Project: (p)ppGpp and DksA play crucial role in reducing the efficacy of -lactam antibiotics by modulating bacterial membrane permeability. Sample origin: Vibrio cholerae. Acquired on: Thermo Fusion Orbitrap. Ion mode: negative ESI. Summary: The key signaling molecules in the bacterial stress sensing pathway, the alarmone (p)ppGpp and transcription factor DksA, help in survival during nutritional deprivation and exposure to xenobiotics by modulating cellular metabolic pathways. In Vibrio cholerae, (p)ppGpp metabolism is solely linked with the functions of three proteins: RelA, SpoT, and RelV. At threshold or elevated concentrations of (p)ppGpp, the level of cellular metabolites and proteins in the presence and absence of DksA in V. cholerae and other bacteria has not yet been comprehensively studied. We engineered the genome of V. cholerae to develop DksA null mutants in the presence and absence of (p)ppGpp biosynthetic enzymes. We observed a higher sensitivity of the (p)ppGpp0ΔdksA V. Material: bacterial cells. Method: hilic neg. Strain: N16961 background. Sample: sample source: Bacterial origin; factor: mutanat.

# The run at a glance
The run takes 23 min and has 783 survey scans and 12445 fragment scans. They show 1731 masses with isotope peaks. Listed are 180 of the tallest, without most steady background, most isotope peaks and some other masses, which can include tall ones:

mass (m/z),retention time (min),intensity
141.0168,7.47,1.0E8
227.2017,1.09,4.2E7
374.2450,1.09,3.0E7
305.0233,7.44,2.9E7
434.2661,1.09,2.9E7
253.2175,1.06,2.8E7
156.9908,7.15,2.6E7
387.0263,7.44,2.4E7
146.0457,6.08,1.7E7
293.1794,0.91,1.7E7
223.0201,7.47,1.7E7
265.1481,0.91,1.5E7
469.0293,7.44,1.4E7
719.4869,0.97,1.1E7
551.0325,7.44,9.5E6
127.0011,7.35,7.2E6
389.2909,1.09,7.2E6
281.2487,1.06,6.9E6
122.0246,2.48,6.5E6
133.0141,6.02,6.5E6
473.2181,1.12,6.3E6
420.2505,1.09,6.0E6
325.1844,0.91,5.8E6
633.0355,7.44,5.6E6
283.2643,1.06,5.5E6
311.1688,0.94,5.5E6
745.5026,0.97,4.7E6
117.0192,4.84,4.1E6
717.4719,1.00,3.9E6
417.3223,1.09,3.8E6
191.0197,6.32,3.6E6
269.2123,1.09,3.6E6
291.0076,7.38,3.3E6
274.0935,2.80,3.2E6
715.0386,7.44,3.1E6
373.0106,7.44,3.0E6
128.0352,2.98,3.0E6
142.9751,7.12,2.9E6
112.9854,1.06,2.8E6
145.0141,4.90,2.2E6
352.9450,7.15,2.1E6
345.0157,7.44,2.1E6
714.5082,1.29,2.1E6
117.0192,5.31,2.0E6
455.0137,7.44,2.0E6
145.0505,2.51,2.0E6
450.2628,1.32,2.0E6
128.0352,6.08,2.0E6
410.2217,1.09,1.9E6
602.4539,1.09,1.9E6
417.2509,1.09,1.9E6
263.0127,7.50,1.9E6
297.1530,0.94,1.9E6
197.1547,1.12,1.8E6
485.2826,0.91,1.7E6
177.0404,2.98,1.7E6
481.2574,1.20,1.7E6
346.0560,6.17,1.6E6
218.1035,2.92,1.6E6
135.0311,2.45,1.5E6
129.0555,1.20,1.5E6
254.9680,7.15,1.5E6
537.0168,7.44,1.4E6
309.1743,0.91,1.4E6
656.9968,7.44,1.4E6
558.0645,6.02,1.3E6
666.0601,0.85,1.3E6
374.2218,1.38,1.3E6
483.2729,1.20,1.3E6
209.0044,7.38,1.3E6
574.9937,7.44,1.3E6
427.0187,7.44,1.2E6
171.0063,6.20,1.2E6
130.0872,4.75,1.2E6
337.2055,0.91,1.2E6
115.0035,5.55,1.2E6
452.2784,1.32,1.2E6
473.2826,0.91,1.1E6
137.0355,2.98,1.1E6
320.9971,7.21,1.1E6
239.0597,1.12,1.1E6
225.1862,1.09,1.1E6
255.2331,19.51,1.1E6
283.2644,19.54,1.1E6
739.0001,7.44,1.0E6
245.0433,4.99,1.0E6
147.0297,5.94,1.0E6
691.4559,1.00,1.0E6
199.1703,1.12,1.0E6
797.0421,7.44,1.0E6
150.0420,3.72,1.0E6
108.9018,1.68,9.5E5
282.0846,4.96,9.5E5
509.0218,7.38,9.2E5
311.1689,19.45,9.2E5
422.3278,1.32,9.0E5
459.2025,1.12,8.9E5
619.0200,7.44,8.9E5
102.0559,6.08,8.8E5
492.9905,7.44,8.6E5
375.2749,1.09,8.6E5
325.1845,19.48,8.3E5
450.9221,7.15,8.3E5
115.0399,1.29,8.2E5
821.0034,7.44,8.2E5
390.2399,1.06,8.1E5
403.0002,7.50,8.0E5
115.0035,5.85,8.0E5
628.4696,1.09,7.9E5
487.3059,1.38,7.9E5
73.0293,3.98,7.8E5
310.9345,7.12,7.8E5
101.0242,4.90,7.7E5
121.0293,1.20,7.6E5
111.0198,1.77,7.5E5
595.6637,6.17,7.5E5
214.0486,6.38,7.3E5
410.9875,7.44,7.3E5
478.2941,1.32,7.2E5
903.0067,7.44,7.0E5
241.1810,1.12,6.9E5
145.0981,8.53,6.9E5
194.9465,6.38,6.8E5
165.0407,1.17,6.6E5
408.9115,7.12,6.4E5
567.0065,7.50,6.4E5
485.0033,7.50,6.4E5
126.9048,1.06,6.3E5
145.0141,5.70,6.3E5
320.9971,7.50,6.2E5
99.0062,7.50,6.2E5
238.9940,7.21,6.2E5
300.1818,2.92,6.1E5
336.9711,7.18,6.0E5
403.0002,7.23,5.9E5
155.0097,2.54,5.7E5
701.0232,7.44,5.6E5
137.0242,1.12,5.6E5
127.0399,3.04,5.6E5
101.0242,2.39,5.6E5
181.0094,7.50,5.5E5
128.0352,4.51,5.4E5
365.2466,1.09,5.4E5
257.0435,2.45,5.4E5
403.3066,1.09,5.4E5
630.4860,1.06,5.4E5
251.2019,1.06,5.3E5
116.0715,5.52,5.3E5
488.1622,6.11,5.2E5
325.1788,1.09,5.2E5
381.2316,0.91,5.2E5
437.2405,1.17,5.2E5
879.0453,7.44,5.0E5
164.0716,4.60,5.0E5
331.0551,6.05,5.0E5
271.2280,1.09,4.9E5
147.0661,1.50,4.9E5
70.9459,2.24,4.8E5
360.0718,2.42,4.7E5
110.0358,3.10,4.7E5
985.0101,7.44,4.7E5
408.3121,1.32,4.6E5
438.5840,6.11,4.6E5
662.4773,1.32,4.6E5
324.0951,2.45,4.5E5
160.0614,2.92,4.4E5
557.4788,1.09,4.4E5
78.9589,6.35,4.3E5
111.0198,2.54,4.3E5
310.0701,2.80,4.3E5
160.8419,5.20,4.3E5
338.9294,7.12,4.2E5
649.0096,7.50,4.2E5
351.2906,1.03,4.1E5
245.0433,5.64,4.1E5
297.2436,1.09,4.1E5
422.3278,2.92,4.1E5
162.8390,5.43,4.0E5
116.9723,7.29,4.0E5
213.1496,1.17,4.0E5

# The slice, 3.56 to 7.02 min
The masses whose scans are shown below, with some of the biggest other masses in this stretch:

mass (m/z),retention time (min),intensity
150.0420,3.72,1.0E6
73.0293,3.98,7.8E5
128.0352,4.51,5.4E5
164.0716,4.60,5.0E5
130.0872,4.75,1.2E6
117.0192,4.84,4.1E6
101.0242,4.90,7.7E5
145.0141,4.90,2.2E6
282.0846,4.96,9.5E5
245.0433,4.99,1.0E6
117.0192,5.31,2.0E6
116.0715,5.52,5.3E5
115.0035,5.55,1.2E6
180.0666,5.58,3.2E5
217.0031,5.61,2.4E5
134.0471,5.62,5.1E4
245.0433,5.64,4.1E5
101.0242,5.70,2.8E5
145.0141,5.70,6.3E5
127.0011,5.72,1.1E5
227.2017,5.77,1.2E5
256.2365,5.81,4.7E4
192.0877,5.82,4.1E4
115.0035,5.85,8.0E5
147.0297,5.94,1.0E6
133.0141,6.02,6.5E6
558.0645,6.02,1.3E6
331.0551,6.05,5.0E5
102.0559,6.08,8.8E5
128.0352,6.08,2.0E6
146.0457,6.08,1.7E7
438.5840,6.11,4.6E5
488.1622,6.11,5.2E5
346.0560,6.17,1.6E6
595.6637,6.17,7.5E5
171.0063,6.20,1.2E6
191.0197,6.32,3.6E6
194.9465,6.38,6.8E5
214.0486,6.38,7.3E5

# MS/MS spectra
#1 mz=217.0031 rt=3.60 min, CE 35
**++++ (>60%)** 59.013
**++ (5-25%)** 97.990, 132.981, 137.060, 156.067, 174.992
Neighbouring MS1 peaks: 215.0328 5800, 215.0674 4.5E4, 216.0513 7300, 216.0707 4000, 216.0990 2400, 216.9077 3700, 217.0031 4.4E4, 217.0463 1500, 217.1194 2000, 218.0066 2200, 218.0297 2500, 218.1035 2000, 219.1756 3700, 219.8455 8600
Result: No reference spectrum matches. Formula candidates: C4H11O6P2-, score 0.08. Precursor loses C2H2O to 174.992.

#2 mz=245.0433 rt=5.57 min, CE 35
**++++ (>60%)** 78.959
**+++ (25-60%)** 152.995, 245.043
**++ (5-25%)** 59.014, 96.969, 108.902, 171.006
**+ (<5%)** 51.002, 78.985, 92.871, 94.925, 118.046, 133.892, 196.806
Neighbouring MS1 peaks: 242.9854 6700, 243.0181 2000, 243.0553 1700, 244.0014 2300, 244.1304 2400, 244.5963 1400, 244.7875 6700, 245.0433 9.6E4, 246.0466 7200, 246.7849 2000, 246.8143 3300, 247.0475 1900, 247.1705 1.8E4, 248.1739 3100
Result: The ion is C6H14O8P-.
Peaks:
- 245.043 C6H14O8P- precursor
- 171.006 C3H8O6P- (C3H6O2 lost)
- 152.995 C3H6O5P- (C3H8O3 lost)
- 96.969 H2O4P- (C6H12O4 lost)
- 78.959 O3P- (C6H14O5 lost)
- 59.014 C2H3O2- (C4H11O6P lost)

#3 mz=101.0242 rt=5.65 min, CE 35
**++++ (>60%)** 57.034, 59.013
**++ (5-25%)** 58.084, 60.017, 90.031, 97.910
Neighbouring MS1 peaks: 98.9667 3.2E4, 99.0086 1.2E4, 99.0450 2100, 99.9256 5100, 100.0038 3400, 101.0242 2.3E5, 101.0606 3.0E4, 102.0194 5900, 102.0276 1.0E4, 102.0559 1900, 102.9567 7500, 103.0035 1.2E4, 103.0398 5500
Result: The ion is C4H5O3-.
Peaks:
- 59.013 C2H3O2- (C2H2O lost)
- 57.034 C3H5O- (CO2 lost)

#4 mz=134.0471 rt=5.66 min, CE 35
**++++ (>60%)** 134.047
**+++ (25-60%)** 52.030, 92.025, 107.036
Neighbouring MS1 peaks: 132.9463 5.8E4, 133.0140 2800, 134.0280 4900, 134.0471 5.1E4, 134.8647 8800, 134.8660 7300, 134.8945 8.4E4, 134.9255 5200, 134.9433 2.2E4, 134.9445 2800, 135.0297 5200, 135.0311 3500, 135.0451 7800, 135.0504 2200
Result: The ion is C5H4N5-.
Peaks:
- 134.047 C5H4N5- precursor
- 107.036 C4H3N4- (HCN lost)
- 92.025 C4H2N3- (CH2N2 lost)

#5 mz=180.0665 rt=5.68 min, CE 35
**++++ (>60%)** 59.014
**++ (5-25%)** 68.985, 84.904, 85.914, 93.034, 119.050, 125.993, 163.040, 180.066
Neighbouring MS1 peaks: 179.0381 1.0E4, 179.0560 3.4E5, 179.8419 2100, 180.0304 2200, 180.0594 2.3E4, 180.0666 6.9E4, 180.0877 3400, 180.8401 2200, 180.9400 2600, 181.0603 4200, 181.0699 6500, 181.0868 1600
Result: C9H10NO3-; most likely C9H11NO3 as [M-H]-. No structure assigned.
Structure candidates for C9H11NO3 [M-H]-, most likely first:
- Tyrosine, NC(Cc1ccc(O)cc1)C(=O)O (0.21)
- 3-Amino-3-(4-hydroxyphenyl)propionic acid, NC(CC(=O)O)c1ccc(O)cc1 (0.13)
- none of these (0.66)
Peaks:
- 180.066 C9H10NO3- precursor
- 163.040 C9H7O3- (NH3 lost)
- 119.050 C8H7O- (CH3NO2 lost)
- 93.034 C6H5O- (C3H5NO2 lost)
- 59.014 C2H3O2- (C7H7NO lost)

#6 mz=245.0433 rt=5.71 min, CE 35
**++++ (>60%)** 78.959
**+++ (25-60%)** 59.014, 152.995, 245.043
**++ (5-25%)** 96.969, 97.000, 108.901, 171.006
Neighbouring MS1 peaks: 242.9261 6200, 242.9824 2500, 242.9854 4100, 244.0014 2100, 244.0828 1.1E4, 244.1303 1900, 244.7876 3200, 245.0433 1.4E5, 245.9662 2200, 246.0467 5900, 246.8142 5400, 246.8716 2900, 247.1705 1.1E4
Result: The ion is C6H14O8P-.
Peaks:
- 245.043 C6H14O8P- precursor
- 171.006 C3H8O6P- (C3H6O2 lost)
- 152.995 C3H6O5P- (C3H8O3 lost)
- 96.969 H2O4P- (C6H12O4 lost)
- 78.959 O3P- (C6H14O5 lost)
- 59.014 C2H3O2- (C4H11O6P lost)

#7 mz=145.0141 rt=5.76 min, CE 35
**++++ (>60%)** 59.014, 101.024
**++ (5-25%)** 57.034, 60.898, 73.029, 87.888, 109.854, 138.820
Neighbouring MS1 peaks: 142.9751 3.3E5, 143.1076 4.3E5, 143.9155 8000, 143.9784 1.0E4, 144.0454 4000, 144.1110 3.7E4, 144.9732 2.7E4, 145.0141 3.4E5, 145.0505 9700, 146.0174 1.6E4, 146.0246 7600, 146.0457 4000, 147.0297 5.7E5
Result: C5H5O5-; most likely C5H6O5 as [M-H]-. No structure assigned.
Structure candidates for C5H6O5 [M-H]-, most likely first:
- Alpha-ketoglutaric acid, O=C(O)CCC(=O)C(=O)O (0.49)
- Acetonedicarboxylic acid, O=C(O)CC(=O)CC(=O)O (0.20)
- none of these (0.31)
Peaks:
- 101.024 C4H5O3- (CO2 lost)
- 73.029 C3H5O2- (C2O3 lost)
- 59.014 C2H3O2- (C3H2O3 lost)
- 57.034 C3H5O- (C2O4 lost)

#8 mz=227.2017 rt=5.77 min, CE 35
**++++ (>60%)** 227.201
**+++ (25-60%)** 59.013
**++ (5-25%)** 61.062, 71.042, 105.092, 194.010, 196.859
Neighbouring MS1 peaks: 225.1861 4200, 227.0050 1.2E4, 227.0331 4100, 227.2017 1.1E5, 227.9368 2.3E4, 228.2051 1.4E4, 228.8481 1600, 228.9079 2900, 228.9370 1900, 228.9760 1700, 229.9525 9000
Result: The ion is C14H27O2-.
Structure candidates for C14H28O2 [M-H]-, most likely first:
- Dodecyl acetate, CCCCCCCCCCCCOC(C)=O (0.13)
- none of these (0.87)
Peaks:
- 227.201 C14H27O2- precursor
- 105.092 C5H13O2- (C9H14 lost)
- 59.013 C2H3O2- (C12H24 lost)

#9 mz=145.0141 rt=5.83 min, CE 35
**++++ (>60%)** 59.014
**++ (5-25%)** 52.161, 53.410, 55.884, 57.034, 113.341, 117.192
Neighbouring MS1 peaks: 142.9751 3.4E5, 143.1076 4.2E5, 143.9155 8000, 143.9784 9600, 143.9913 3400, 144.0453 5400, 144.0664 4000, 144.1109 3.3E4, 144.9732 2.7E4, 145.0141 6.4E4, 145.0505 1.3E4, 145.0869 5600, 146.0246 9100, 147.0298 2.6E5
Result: The ion is C5H5O5-.
Peaks:
- 59.014 C2H3O2- (C3H2O3 lost)
- 57.034 C3H5O- (C2O4 lost)

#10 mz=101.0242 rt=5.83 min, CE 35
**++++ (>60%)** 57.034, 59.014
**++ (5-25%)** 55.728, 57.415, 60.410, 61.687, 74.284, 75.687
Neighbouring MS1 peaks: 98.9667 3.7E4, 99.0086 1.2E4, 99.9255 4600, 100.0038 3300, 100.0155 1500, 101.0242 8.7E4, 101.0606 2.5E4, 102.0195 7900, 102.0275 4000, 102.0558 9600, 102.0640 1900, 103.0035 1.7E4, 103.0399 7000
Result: Comes out with scan 7, whose fragments include this mass, so it may be a piece formed before the scan. Going by this scan only: The ion is C4H5O3-.
Peaks:
- 59.014 C2H3O2- (C2H2O lost)
- 57.034 C3H5O- (CO2 lost)

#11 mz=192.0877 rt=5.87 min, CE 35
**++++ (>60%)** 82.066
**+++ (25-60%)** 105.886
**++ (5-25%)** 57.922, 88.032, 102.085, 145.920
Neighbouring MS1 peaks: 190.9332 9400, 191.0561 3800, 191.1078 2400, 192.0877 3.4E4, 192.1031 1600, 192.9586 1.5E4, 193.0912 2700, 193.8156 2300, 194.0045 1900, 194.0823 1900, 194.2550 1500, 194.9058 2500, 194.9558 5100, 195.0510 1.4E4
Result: The ion is C7H14NO5-.

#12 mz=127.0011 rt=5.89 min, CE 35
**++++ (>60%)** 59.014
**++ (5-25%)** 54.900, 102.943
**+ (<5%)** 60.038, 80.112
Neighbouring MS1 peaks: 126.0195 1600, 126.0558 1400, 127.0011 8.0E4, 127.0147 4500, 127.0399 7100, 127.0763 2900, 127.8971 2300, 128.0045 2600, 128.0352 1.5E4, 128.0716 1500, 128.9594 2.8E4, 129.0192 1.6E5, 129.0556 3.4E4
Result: Tentative composition C3H4NaO4-. Another ion of the same compound would help confirm this.
Peaks:
- 59.014 C2H3O2- (CHNaO2 lost)

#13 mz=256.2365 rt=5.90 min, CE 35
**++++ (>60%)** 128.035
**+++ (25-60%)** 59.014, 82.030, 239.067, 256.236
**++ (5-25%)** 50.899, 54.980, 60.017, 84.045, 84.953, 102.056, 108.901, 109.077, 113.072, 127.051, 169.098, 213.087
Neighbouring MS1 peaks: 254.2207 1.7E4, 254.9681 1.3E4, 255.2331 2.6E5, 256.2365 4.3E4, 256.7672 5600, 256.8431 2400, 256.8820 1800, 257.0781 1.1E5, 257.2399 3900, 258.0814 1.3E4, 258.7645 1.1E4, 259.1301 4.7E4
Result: The ion is C16H31O2-. The selected precursor is its M+1 isotope peak.

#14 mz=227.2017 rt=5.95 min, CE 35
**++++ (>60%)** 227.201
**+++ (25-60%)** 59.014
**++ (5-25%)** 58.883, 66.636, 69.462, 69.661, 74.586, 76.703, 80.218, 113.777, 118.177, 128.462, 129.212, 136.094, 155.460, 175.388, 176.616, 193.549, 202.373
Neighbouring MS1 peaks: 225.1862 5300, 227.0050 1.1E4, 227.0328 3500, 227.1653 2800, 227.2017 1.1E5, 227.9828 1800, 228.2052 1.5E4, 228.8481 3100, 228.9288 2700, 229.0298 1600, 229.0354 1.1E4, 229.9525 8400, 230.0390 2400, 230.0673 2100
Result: The ion is C14H27O2-. A better scan would help confirm this.

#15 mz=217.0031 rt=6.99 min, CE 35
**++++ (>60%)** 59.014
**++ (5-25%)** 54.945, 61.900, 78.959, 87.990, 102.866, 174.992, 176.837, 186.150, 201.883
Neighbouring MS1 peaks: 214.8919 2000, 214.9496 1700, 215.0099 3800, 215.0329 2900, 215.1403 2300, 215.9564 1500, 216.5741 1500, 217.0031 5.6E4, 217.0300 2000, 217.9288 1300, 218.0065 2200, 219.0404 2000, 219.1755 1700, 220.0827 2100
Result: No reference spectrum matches. Formula candidates: C4H11O6P2-, score 0.17. Precursor loses C2H2O to 174.992.

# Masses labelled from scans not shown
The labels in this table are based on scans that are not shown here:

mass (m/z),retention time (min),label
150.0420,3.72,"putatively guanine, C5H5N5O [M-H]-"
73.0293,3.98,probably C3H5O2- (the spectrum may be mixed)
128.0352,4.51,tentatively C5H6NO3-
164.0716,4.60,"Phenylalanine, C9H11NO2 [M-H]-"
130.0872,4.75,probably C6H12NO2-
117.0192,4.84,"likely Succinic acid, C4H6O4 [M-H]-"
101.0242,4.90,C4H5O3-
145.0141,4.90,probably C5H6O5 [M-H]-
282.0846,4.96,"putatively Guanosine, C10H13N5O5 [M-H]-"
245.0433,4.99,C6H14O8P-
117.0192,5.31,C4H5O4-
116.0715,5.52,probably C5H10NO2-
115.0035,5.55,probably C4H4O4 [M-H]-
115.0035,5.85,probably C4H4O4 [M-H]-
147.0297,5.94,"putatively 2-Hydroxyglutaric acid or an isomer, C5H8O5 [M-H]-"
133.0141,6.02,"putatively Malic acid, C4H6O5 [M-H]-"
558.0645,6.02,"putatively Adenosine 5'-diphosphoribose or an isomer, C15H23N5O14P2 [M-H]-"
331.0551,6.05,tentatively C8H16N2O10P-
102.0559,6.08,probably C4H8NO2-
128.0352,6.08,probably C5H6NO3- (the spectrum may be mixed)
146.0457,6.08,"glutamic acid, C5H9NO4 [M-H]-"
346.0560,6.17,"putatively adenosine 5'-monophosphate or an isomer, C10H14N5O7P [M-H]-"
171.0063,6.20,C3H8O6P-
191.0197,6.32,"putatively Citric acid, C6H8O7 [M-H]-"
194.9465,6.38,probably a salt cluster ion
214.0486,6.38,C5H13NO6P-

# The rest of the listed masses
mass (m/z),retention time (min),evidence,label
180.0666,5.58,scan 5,probably C9H11NO3 [M-H]-
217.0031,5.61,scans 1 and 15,unknown
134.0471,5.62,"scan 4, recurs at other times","C5H4N5- (perhaps background, or a peak's tail)"
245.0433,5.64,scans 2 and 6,C6H14O8P-
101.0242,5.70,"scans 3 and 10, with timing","C4H5O3-, probably an in-source fragment of the molecule that gives 145.0141 (C5H6O5)"
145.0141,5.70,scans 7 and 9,probably C5H6O5 [M-H]-
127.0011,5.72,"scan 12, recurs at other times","tentatively C3H4NaO4- (perhaps background, or a peak's tail)"
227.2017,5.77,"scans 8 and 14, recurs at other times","C14H27O2- (perhaps background, or a peak's tail)"
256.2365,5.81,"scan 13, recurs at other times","perhaps an isotope peak of C16H31O2- (perhaps background, or a peak's tail)"
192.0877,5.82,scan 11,probably C7H14NO5-
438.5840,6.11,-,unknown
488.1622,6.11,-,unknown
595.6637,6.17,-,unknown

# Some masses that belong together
- At 5.70 min, 2 masses probably come from one molecule, C5H6O5: 145.0141 [M-H]- and 101.0242 fragment.